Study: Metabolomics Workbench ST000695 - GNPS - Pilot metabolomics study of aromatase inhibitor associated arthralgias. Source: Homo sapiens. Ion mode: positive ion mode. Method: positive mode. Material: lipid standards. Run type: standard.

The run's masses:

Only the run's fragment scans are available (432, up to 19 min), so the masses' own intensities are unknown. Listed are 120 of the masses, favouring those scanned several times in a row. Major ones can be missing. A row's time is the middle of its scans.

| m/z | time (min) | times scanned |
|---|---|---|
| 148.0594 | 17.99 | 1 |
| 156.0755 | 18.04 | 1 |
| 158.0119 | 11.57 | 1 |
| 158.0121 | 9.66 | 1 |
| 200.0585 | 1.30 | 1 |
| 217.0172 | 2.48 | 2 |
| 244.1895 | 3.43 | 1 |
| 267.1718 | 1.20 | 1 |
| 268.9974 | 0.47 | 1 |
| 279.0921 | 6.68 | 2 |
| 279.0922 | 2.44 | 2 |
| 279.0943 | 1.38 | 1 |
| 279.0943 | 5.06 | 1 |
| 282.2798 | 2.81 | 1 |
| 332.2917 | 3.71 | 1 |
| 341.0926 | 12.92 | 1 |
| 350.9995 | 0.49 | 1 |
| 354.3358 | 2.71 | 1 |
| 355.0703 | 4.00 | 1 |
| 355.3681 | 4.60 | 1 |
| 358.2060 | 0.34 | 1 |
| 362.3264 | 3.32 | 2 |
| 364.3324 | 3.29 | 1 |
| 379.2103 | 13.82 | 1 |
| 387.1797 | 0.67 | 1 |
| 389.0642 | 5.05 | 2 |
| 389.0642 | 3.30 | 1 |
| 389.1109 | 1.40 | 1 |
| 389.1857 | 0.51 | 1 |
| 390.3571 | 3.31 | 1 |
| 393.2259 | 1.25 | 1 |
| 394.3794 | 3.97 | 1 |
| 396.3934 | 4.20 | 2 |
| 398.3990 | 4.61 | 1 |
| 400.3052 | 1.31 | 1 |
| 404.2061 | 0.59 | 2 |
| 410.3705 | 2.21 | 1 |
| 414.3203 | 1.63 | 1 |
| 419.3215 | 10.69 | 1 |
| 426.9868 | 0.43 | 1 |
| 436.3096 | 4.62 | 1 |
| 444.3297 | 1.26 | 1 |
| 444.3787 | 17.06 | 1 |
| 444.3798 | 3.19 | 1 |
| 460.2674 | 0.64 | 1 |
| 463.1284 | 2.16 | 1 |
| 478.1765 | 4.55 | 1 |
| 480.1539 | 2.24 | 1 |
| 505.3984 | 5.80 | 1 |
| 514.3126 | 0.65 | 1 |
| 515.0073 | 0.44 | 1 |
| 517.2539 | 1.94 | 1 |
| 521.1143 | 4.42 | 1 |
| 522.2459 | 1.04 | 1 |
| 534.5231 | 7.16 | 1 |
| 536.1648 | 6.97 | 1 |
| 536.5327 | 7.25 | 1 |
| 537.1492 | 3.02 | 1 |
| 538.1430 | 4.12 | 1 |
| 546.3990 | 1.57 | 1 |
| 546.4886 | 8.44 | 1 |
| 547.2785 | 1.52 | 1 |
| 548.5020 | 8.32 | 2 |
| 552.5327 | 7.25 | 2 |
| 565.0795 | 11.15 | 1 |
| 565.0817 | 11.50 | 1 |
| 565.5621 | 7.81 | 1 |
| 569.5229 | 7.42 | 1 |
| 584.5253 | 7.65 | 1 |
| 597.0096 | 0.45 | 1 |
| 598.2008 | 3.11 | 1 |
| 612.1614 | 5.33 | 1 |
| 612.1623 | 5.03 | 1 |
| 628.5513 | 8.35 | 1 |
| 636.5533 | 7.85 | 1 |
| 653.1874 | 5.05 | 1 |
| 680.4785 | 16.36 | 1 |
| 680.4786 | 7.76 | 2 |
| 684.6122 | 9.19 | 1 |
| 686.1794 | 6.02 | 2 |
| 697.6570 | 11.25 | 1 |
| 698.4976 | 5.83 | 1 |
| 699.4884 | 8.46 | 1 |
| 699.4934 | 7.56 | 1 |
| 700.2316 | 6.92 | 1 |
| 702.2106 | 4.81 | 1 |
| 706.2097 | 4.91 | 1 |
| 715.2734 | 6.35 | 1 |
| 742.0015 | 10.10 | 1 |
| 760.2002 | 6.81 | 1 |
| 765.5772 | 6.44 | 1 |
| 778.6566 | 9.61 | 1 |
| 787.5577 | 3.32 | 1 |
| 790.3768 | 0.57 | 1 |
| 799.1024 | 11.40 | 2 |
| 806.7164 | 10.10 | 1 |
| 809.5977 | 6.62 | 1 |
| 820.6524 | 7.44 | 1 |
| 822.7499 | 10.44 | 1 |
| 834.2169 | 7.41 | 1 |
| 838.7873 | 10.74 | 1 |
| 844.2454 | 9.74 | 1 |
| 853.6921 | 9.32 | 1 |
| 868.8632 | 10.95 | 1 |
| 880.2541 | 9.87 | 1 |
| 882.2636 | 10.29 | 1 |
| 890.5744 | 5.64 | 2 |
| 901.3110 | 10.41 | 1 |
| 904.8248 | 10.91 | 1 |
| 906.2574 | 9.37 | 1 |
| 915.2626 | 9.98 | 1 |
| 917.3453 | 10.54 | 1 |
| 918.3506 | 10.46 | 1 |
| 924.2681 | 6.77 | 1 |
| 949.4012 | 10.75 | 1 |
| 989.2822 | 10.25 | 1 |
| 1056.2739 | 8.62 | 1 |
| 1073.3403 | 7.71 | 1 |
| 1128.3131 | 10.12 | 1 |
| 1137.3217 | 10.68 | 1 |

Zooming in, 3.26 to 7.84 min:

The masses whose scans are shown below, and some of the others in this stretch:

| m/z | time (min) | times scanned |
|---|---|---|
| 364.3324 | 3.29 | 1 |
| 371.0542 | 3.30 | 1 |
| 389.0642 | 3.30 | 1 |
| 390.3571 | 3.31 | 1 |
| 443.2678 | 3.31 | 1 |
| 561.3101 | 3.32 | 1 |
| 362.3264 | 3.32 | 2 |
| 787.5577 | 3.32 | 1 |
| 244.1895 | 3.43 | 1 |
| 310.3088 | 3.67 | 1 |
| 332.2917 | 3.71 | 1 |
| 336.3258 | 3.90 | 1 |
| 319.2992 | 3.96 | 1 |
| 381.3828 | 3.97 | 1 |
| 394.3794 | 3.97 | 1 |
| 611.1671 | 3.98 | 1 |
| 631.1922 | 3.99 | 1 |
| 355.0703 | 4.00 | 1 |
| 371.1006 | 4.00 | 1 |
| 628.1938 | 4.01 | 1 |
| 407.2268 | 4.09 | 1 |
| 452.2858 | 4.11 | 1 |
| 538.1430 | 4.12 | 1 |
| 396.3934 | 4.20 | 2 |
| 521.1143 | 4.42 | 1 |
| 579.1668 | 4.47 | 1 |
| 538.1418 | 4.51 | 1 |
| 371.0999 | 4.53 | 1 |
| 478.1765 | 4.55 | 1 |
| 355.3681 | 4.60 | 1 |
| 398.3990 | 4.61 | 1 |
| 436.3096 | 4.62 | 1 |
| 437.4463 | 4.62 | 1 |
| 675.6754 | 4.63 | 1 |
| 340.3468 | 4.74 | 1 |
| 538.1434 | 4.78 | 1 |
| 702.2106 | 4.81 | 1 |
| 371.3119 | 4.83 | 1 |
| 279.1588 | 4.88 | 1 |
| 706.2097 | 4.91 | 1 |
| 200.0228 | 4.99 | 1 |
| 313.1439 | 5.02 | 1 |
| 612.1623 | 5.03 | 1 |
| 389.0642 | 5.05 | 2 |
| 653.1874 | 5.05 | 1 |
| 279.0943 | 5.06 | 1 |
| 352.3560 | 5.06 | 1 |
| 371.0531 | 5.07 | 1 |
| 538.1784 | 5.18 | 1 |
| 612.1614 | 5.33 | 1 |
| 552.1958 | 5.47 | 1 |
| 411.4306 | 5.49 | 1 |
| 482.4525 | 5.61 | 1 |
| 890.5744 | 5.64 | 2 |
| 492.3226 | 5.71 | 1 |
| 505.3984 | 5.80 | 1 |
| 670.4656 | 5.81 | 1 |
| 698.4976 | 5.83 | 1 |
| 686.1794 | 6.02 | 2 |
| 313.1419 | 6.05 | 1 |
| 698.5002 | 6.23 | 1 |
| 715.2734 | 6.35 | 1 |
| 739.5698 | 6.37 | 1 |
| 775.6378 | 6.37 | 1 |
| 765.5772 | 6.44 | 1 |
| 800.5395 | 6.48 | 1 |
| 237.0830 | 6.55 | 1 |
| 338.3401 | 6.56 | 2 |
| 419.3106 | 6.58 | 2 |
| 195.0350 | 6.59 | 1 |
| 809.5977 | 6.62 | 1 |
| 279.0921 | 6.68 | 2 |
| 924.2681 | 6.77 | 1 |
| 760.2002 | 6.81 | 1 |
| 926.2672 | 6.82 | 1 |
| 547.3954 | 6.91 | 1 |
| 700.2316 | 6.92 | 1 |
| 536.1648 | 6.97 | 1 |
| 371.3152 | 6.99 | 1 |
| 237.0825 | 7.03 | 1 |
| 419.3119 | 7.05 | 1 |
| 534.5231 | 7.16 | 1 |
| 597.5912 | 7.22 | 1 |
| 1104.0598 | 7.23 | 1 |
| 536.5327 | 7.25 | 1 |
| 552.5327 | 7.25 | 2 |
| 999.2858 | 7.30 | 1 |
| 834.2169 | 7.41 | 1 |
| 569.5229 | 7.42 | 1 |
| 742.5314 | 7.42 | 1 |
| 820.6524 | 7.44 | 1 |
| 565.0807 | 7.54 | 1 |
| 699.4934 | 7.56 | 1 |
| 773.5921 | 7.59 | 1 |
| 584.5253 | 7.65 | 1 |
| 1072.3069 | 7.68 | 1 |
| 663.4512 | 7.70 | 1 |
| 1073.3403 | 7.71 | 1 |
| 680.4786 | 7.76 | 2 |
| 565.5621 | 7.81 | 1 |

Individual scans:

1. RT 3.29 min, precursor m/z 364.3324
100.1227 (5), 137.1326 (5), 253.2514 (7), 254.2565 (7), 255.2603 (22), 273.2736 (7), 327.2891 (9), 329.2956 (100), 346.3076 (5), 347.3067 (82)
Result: Best ion formula, uncertain: C20H47NO2P+. This ion alone may not settle the call.
Fragment ions:
  347.3067 C20H44O2P+ (NH3 lost)

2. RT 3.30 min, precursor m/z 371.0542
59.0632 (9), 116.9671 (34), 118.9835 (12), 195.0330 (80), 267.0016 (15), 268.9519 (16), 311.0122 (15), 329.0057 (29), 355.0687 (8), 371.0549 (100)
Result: Reads as metal adduct ion. A better scan would help confirm this.

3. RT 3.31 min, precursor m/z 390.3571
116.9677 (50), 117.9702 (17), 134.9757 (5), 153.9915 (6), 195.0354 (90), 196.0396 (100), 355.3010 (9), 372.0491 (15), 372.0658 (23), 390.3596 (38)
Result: Composition C22H48NO4+; not identified further. A better scan would help confirm this. Much of the strong signal is not assigned to this ion.

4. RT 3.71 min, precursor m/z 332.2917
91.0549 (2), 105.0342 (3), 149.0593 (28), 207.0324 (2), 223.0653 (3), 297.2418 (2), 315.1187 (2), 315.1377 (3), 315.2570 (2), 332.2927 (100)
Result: Best ion formula, uncertain: C20H39NNaO+. This ion alone may not settle the call.

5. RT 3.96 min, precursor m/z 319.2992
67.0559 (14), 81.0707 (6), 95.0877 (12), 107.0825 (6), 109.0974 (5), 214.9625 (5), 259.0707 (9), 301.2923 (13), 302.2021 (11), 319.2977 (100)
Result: Best ion formula, uncertain: C22H39O+.

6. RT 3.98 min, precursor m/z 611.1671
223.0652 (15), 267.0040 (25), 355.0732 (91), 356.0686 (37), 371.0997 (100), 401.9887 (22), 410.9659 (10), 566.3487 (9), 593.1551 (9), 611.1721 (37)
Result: Reads as siloxane background ion.

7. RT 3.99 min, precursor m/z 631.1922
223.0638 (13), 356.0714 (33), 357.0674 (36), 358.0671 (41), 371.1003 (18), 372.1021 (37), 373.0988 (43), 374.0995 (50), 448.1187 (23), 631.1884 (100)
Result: Not annotated.

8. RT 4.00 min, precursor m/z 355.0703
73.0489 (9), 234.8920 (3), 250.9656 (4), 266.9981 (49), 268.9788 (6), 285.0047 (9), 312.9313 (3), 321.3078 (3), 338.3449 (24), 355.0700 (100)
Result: Reads as siloxane background ion.

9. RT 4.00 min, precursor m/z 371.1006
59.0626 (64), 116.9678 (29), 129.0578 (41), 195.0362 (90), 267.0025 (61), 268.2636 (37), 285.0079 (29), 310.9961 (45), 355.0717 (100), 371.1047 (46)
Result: Reads as siloxane background ion.

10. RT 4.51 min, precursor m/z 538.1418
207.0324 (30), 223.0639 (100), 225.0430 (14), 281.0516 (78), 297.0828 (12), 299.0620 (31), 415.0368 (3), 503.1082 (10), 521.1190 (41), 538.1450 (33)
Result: Losses from the precursor: NH3 to 521.1190, H2O + NH3 to 503.1082.

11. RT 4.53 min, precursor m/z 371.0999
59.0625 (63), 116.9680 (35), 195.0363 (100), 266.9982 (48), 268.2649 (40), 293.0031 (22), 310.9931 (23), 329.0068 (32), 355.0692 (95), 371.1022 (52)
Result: Reads as siloxane background ion.

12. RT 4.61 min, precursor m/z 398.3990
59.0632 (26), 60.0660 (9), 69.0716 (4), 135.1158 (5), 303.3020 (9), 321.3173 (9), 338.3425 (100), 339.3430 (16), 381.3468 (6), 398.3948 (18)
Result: Candidate ion formulas, none certain: C25H52NO2+, score 0.63. If right, neutral C25H51NO2, [M+H]+. Under C25H52NO2+: fragments: 338.3425 C22H44NO+, 321.3173 C22H41O+, 303.3020 C22H39+, 135.1158 C10H15+.

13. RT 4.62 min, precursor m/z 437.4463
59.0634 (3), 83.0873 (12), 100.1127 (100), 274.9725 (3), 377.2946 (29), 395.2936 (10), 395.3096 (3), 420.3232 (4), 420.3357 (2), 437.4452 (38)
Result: Ion C28H57N2O+, likely [M+H]+ of C28H56N2O; structure open. A better scan would help confirm this.
Fragment ions:
  100.1127 C6H14N+
  437.4452 precursor

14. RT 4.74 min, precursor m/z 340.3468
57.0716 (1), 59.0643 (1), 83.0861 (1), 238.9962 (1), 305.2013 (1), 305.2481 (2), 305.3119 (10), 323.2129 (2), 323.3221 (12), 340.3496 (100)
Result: Losses from the precursor: NH3 to 323.3221, H2O + NH3 to 305.3119. By mass alone: 83.0861 C6H11+.

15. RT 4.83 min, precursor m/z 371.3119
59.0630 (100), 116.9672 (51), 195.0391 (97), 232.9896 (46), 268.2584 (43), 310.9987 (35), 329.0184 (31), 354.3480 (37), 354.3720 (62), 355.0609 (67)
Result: Best ion formula, uncertain: C22H43O4+. The call may need more than this one scan.

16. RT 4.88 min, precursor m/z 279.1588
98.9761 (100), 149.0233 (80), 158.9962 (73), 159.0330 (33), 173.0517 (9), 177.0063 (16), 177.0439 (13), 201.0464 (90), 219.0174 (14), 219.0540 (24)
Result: Probably not a sample metabolite as such: calcium adduct ion, CaC10H27N2O4+.

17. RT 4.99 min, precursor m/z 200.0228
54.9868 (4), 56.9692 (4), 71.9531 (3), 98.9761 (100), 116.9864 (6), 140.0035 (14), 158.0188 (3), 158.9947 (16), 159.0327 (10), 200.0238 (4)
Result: Probably not a sample metabolite as such: calcium adduct ion, CaC6H10NO4+.

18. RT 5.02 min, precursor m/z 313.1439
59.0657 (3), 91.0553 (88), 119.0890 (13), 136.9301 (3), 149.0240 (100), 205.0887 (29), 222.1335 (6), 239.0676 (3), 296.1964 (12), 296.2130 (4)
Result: Candidate ion formulas, none certain: C16H25O4S+, score 0.08.

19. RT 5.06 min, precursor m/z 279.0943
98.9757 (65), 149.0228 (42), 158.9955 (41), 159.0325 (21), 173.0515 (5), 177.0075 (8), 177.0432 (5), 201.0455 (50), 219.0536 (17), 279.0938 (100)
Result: Composition C18H16OP+; not identified further. Much of the strong signal is not assigned to this ion.

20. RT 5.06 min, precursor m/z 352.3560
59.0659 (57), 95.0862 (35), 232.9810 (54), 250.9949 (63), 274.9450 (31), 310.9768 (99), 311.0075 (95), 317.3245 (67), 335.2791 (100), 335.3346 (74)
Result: By mass alone: 95.0862 C7H11+.

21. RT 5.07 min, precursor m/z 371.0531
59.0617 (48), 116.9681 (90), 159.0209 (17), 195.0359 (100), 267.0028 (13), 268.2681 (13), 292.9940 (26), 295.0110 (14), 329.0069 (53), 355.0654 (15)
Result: Reads as metal adduct ion. A better scan would help confirm this.

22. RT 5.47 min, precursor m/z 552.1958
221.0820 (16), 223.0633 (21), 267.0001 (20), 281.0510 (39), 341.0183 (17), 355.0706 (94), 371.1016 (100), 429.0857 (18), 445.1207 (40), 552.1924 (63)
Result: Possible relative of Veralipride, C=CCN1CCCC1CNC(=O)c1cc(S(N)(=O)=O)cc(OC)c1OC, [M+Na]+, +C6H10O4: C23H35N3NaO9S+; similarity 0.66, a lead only.

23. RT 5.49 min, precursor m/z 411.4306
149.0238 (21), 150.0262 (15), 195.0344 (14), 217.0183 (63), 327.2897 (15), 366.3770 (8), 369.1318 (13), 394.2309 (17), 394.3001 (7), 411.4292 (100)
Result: Losses from the precursor: C2H7N to 366.3770.

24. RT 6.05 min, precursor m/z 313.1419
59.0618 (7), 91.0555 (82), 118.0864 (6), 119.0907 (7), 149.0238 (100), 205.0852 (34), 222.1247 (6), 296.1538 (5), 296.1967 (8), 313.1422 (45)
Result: [M+H]+ of C19H20O4; probably Benzyl butyl phthalate, CCCCOC(=O)c1ccccc1C(=O)OCc1ccccc1 or a near isomer.
Ranked candidates for C19H20O4 [M+H]+:
  Benzyl butyl phthalate, CCCCOC(=O)c1ccccc1C(=O)OCc1ccccc1 (0.49)
  something else (0.51)
Fragment ions:
  91.0555 C7H7+
  149.0238 C8H5O3+
  205.0852 C12H13O3+
  313.1422 precursor

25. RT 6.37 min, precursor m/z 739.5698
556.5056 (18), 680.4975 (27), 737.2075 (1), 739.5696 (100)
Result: Ion C40H81N2NaO6P+, likely [M+Na]+ of C40H81N2O6P; structure open.
Fragment ions:
  680.4975 C37H72NNaO6P+ (C3H9N lost)
  739.5696 precursor

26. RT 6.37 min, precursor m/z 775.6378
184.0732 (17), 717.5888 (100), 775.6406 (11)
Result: Best ion formula, uncertain: C43H88N2O7P+. This ion alone may not settle the call.
Fragment ions:
  184.0732 C5H15NO4P+
  717.5888 C40H82N2O6P+ (C3H6O lost)
  775.6406 precursor

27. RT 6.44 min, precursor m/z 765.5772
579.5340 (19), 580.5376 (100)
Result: Likely the lipid SM 37:2;O2 (C42H83N2O6P, [M+Na]+). This ion alone may not settle the call.
Fragment ions:
  580.5376 C38H71NNaO+

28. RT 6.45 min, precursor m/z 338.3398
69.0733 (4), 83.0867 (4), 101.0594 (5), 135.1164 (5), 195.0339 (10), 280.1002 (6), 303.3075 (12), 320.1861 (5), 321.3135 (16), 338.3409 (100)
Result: Likely the lipid FA 22:1 amide (C22H43NO, [M+H]+).

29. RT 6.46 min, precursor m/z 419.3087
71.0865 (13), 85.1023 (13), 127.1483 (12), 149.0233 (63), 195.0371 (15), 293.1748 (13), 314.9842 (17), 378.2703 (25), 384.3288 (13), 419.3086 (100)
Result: By mass alone: 127.1483 C9H19+, 85.1023 C6H13+, 71.0865 C5H11+.

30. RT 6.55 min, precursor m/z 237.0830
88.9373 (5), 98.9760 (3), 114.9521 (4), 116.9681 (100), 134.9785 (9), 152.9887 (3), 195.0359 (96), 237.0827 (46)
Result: Reads as inorganic or metal-containing ion.

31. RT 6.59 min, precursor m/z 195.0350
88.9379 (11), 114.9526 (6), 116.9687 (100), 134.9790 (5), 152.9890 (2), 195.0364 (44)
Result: Reads as inorganic or metal-containing ion.

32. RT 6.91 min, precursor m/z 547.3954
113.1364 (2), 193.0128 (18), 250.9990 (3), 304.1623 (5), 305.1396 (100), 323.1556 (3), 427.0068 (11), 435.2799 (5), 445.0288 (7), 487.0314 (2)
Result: Ion C33H55O6+, likely [M+H]+ of C33H54O6; structure open. A better scan would help confirm this.
Fragment ions:
  193.0128 C9H5O5+
  305.1396 C17H21O5+

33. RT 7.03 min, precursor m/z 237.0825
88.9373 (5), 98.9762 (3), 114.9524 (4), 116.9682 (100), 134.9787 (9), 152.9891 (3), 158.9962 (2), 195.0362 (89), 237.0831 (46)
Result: Reads as inorganic or metal-containing ion.

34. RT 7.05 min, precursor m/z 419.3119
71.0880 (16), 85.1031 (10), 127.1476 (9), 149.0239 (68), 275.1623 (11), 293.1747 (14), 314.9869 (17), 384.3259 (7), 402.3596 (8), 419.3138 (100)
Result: Ion C26H43O4+, likely [M+H]+ of C26H42O4; structure open.
Ranked candidates for C26H42O4 [M+H]+:
  Diisononyl phthalate, CC(C)CCCCCCOC(=O)c1ccccc1C(=O)OCCCCCCC(C)C (0.14)
  Bis(3,5,5-trimethylhexyl) phthalate, CC(CCOC(=O)c1ccccc1C(=O)OCCC(C)CC(C)(C)C)CC(C)(C)C (0.05)
  bis(4,5-dimethylheptyl) benzene-1,2-dicarboxylate, CCC(C)C(C)CCCOC(=O)c1ccccc1C(=O)OCCCC(C)C(C)CC (0.04)
  something else (0.77)
Fragment ions:
  127.1476 C9H19+
  149.0239 C8H5O3+
  275.1623 C17H23O3+
  293.1747 C17H25O4+
  419.3138 precursor

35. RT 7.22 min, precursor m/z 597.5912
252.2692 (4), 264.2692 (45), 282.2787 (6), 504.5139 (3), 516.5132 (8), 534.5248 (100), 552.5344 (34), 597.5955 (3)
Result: Likely the lipid Cer 37:1;O2 (C37H73NO3, [M+NH4]+).
Fragment ions:
  264.2692 C18H34N+
  282.2787 C18H36NO+
  516.5132 C35H66NO+
  534.5248 C35H68NO2+
  552.5344 C35H70NO3+ (C2H7N lost)
  597.5955 precursor

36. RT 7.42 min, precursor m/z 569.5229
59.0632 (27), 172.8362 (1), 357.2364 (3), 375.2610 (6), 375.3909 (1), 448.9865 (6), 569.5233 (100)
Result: Best ion formula, uncertain: C34H69N2O4+. This ion alone may not settle the call.

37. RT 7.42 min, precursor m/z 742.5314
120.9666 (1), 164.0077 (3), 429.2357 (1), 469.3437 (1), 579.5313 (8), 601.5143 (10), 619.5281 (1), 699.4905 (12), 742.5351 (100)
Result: A weak lead: PE 34:0, C39H78NO8P, [M+Na]+.
Fragment ions:
  164.0077 C2H8NNaO4P+
  429.2357 C20H39NaO6P+
  601.5143 C37H70NaO4+
  619.5281 C37H72NaO5+
  699.4905 C37H73NaO8P+ (C2H5N lost)
  742.5351 precursor

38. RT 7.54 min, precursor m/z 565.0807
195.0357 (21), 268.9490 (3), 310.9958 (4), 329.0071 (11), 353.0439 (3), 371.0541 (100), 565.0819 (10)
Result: Candidate ion formulas, none certain: C27H22N2O8PS+, score 0.12.

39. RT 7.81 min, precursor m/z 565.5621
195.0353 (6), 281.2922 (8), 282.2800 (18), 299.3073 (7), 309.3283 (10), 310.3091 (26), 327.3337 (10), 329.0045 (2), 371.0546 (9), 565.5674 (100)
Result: [M+H]+ of C36H72N2O2; probably N-[2-(hexadecanoylamino)ethyl]octadecanamide, CCCCCCCCCCCCCCCCCC(=O)NCCNC(=O)CCCCCCCCCCCCCCC or a near isomer. A better scan would help confirm this.
Fragment ions:
  282.2800 C18H36NO+
  299.3073 C18H39N2O+
  309.3283 C20H41N2+
  310.3091 C20H40NO+
  327.3337 C20H43N2O+
  565.5674 precursor

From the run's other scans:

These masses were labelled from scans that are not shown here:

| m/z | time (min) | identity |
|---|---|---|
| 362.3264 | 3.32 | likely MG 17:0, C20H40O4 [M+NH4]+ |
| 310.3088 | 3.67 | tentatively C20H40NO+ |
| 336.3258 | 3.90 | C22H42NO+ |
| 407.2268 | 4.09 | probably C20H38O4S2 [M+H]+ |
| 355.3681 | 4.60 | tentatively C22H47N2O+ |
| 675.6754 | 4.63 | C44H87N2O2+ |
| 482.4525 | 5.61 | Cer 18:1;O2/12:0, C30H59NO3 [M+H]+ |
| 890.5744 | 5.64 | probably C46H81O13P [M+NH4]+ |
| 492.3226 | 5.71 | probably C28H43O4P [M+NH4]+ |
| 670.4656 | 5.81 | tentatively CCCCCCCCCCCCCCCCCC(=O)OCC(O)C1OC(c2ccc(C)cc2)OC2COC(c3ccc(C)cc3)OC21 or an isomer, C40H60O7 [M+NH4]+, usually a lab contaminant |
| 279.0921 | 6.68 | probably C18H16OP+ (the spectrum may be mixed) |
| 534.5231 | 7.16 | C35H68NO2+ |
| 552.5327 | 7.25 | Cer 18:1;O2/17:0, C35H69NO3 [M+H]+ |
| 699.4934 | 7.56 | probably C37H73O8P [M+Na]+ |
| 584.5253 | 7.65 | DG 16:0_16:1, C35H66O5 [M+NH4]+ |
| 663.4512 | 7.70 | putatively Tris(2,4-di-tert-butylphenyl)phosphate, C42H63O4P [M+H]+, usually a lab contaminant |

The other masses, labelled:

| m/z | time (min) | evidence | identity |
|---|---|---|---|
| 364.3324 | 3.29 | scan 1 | tentatively C20H47NO2P+ |
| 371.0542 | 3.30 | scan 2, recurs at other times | probably a metal adduct ion (perhaps background, or a peak's tail) |
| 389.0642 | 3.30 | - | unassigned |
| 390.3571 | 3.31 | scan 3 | probably C22H48NO4+ (the spectrum may be mixed) |
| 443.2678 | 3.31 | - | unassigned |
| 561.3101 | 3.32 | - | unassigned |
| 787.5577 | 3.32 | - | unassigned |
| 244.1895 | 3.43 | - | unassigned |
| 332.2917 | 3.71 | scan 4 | tentatively C20H39NNaO+ |
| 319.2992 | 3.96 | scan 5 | tentatively C22H39O+ |
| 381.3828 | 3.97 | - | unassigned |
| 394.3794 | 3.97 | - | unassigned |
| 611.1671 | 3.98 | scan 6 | probably a siloxane background ion |
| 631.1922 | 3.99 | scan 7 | unassigned |
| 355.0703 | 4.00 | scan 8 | probably a siloxane background ion |
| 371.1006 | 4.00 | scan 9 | probably a siloxane background ion |
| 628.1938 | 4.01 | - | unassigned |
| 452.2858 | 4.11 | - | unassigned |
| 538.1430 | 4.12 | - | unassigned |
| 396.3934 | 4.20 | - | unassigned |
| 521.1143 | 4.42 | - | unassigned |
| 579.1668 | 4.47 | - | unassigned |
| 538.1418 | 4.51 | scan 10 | unassigned |
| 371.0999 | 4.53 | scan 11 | probably a siloxane background ion |
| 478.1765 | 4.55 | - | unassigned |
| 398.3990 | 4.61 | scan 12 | unassigned |
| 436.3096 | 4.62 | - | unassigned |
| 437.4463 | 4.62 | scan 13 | probably C28H56N2O [M+H]+ |
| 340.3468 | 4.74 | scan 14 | unassigned |
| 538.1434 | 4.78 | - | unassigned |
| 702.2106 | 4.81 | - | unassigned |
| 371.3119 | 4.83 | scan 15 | tentatively C22H43O4+ |
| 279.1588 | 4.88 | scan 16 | probably a calcium adduct ion |
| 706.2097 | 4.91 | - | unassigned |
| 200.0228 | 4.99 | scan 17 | probably a calcium adduct ion |
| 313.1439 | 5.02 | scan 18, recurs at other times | unassigned (perhaps background, or a peak's tail) |
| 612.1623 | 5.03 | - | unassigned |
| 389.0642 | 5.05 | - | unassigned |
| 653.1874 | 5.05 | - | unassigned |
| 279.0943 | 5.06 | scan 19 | probably C18H16OP+ (the spectrum may be mixed) |
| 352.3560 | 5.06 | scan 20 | unassigned |
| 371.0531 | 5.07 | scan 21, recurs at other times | probably a metal adduct ion (perhaps background, or a peak's tail) |
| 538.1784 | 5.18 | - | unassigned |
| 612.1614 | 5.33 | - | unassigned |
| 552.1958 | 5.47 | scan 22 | unassigned |
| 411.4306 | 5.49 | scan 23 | unassigned |
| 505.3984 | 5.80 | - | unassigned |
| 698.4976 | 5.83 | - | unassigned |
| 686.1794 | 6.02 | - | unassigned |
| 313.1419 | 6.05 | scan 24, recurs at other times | likely Benzyl butyl phthalate or an isomer, C19H20O4 [M+H]+, usually a lab contaminant (perhaps background, or a peak's tail) |
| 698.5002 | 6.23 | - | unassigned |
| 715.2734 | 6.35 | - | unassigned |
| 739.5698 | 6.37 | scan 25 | probably C40H81N2O6P [M+Na]+ |
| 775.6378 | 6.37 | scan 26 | tentatively C43H88N2O7P+ |
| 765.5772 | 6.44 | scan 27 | likely SM 37:2;O2, C42H83N2O6P [M+Na]+ |
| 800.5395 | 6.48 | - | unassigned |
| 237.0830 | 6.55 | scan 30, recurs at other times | probably an inorganic or metal-containing ion (perhaps background, or a peak's tail) |
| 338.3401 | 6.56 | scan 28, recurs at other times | likely FA 22:1 amide, C22H43NO [M+H]+, usually a lab contaminant (perhaps background, or a peak's tail) |
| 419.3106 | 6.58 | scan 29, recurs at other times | unassigned (perhaps background, or a peak's tail) |
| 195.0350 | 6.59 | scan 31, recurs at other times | probably an inorganic or metal-containing ion (perhaps background, or a peak's tail) |
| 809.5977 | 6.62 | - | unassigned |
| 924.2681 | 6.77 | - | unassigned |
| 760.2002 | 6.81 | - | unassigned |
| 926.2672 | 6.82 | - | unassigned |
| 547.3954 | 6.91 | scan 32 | probably C33H54O6 [M+H]+ |
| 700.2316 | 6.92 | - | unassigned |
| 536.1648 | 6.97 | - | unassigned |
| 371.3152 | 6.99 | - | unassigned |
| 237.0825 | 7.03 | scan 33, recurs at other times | probably an inorganic or metal-containing ion (perhaps background, or a peak's tail) |
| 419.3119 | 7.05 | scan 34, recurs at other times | probably C26H42O4 [M+H]+ (perhaps background, or a peak's tail) |
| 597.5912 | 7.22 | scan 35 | likely Cer 37:1;O2, C37H73NO3 [M+NH4]+ |
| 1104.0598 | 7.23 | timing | probably [2M+H]+ of the molecule that gives 552.5327 (Cer 18:1;O2/17:0) |
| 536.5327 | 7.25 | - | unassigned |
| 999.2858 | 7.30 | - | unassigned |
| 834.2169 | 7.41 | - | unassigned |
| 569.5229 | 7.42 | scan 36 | tentatively C34H69N2O4+ |
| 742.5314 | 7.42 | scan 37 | tentatively PE 34:0, C39H78NO8P [M+Na]+ |
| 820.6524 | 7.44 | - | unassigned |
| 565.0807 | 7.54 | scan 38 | unassigned |
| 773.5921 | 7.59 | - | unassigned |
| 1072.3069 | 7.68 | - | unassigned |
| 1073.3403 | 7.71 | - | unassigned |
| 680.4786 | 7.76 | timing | probably [M+NH4]+ of the molecule that gives 663.4512 (putatively Tris(2,4-di-tert-butylphenyl)phosphate), usually a lab contaminant |
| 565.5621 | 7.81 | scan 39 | likely N-[2-(hexadecanoylamino)ethyl]octadecanamide or an isomer, C36H72N2O2 [M+H]+, usually a lab contaminant |

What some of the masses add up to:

- At 7.25 min, 2 masses probably come from one molecule, Cer 18:1;O2/17:0 (C35H69NO3): 552.5327 [M+H]+ and 1104.0598 [2M+H]+.
- At 7.70 min, 2 masses probably come from one molecule, putatively Tris(2,4-di-tert-butylphenyl)phosphate (C42H63O4P), usually a lab contaminant: 663.4512 [M+H]+ and 680.4786 [M+NH4]+.